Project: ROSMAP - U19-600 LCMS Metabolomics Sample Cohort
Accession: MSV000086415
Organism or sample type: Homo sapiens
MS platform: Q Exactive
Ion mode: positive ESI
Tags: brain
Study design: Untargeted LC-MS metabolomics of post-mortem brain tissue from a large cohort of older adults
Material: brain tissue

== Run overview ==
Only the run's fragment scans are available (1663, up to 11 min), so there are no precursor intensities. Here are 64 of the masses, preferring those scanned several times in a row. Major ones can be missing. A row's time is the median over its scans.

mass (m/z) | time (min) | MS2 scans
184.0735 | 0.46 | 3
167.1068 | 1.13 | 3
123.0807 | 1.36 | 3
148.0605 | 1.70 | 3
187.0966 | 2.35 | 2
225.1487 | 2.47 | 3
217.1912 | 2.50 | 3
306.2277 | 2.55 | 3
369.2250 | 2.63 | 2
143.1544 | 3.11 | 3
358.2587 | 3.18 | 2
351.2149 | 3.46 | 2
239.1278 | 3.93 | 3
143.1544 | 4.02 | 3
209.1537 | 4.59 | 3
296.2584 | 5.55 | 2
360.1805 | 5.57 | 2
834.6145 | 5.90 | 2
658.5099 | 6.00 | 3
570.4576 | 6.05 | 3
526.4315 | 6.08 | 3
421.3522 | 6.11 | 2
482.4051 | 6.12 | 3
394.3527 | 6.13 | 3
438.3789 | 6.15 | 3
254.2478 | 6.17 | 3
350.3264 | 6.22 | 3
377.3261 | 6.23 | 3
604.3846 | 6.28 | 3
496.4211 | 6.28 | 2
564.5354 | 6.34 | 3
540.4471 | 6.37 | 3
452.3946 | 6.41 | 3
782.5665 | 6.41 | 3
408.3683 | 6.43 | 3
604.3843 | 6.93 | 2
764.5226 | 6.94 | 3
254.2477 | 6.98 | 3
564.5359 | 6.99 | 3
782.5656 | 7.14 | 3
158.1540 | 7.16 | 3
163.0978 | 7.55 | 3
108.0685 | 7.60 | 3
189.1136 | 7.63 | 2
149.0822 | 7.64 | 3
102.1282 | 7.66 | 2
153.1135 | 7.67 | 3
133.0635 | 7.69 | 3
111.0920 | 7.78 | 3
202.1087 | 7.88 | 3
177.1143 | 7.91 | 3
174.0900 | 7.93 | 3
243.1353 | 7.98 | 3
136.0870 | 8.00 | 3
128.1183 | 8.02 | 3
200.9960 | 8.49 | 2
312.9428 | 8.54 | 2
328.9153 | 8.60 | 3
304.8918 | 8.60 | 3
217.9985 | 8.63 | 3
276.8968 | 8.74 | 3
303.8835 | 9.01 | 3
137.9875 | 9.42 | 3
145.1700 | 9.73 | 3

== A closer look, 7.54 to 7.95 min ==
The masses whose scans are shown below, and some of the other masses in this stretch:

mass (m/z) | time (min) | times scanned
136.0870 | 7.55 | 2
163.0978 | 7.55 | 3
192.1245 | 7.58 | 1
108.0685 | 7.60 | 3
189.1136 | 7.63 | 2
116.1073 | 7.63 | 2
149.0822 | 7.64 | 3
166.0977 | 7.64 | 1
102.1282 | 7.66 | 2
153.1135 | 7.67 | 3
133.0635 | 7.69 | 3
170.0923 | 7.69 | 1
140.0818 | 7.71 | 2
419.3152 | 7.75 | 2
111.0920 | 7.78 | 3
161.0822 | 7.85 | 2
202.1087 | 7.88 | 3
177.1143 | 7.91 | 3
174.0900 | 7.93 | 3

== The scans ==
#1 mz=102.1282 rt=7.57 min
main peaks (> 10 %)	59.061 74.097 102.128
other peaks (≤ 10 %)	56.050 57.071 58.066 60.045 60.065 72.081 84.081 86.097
The ion is C6H16N+.

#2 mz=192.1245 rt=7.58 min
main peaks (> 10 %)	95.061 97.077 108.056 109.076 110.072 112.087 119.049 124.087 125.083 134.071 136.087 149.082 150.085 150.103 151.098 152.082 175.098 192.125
Tentative composition C9H14N5+.
Peak assignments: 95.061 C5H7N2+ (loss of C4H7N3) | 97.077 C5H9N2+ (loss of C4H5N3) | 108.056 C5H6N3+ (loss of C4H8N2) | 109.076 C6H9N2+ (loss of C3H5N3) | 110.072 C5H8N3+ (loss of C4H6N2) | 112.087 C5H10N3+ (loss of C4H4N2) | 124.087 C6H10N3+ (loss of C3H4N2) | 125.083 C5H9N4+ (loss of C4H5N) | 134.071 C7H8N3+ (loss of C2H6N2) | 136.087 C7H10N3+ (loss of C2H4N2) | 149.082 C7H9N4+ (loss of C2H5N) | 150.103 C8H12N3+ (loss of CH2N2) | 151.098 C7H11N4+ (loss of C2H3N) | 175.098 C9H11N4+ (loss of NH3) | 192.125 C9H14N5+ precursor

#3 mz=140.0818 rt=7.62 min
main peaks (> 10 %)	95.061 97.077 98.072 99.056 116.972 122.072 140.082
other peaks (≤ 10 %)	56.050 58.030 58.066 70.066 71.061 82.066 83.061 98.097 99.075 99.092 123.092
Ion C6H10N3O+, likely [M+H]+ of C6H9N3O; structure open.
Peak assignments: 56.050 C3H6N+ (loss of C3H4N2O) | 58.030 C2H4NO+ (loss of C4H6N2) | 58.066 C3H8N+ (loss of C3H2N2O) | 70.066 C4H8N+ (loss of C2H2N2O) | 71.061 C3H7N2+ (loss of C3H3NO) | 82.066 C5H8N+ (loss of CH2N2O) | 83.061 C4H7N2+ (loss of C2H3NO) | 95.061 C5H7N2+ (loss of CH3NO) | 97.077 C5H9N2+ (loss of HNCO) | 98.072 C4H8N3+ (loss of C2H2O) | 99.056 C4H7N2O+ (loss of C2H3N) | 122.072 C6H8N3+ (loss of H2O) | 140.082 C6H10N3O+ precursor

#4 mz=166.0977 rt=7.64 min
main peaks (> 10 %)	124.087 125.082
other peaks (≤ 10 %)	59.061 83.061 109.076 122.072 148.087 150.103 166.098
The ion is C8H12N3O+. A better scan would help confirm this.

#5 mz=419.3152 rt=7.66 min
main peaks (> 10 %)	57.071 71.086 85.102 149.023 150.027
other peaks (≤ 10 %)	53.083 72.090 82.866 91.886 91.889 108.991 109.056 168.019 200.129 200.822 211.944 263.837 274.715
Low-mass fragments fit 149.023 C8H5O3+, 85.102 C6H13+. Formula: undetermined. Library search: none.

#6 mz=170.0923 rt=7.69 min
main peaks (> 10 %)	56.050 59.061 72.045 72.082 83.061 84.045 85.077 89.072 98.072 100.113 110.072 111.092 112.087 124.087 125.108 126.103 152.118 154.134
Ion C7H12N3O2+, likely [M+H]+ of C7H11N3O2; structure open.
Peak assignments: 56.050 C3H6N+ | 59.061 C2H7N2+ | 72.045 C3H6NO+ (loss of C4H6N2O) | 72.082 C4H10N+ (loss of C3H2N2O2) | 83.061 C4H7N2+ (loss of C3H5NO2) | 84.045 C4H6NO+ (loss of C3H6N2O) | 85.077 C4H9N2+ (loss of C3H3NO2) | 89.072 C3H9N2O+ (loss of C4H3NO) | 98.072 C4H8N3+ (loss of C3H4O2) | 110.072 C5H8N3+ (loss of C2H4O2) | 111.092 C6H11N2+ (loss of CHNO2) | 112.087 C5H10N3+ (loss of C2H2O2) | 124.087 C6H10N3+ (loss of CH2O2) | 126.103 C6H12N3+ (loss of CO2)
Structure candidates, most likely first: 6% 1-Methyl-L-histidine, Cn1cnc(CC(N)C(=O)O)c1 as [M+H]+ | 6% 3-methylhistidine, C[n+]1c[nH]cc1CC(N)C(=O)O as [M+H]+ | 4% 2-(1H-imidazol-5-ylmethylamino)propanoic acid, CC(NCc1cnc[nH]1)C(=O)O as [M+H]+ | 84% something else

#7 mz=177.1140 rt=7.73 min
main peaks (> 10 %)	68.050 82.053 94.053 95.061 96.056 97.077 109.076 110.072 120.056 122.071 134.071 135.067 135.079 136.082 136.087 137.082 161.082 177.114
Tentative composition C9H13N4+. A better scan would help confirm this.
Peak assignments: 68.050 C4H6N+ | 94.053 C5H6N2+• | 95.061 C5H7N2+ (loss of C4H6N2) | 96.056 C4H6N3+ (loss of C5H7N) | 97.077 C5H9N2+ (loss of C4H4N2) | 109.076 C6H9N2+ (loss of C3H4N2) | 110.072 C5H8N3+ (loss of C4H5N) | 120.056 C6H6N3+ (loss of C3H7N) | 122.071 C6H8N3+ (loss of C3H5N) | 134.071 C7H8N3+ (loss of C2H5N) | 135.067 C6H7N4+ (loss of C3H6) | 135.079 C7H9N3+• | 136.087 C7H10N3+ (loss of C2H3N) | 137.082 C6H9N4+ (loss of C3H4) | 161.082 C8H9N4+ (loss of CH4) | 177.114 C9H13N4+ precursor

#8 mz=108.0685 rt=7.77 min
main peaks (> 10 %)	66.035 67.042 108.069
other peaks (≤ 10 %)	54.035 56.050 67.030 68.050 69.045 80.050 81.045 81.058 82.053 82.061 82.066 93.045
Mass differences fit HCN to 81.058. Low-mass fragments fit 93.045 C5H5N2+, 81.045 C4H5N2+, 80.050 C5H6N+. Formula: undetermined. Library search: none.

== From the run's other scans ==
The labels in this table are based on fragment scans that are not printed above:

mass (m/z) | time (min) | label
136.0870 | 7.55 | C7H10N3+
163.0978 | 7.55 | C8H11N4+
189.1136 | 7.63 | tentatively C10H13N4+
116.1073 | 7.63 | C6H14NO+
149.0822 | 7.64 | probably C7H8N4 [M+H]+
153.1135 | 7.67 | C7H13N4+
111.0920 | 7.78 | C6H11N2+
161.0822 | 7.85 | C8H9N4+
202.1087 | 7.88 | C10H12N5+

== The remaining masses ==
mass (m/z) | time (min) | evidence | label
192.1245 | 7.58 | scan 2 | tentatively C9H14N5+
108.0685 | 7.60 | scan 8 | no label
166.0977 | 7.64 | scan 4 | probably C8H12N3O+
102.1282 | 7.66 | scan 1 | probably C6H16N+
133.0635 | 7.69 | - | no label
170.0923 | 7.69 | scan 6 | probably C7H11N3O2 [M+H]+
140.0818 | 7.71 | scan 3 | probably C6H9N3O [M+H]+
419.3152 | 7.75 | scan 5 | no label
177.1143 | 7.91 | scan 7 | tentatively C9H13N4+
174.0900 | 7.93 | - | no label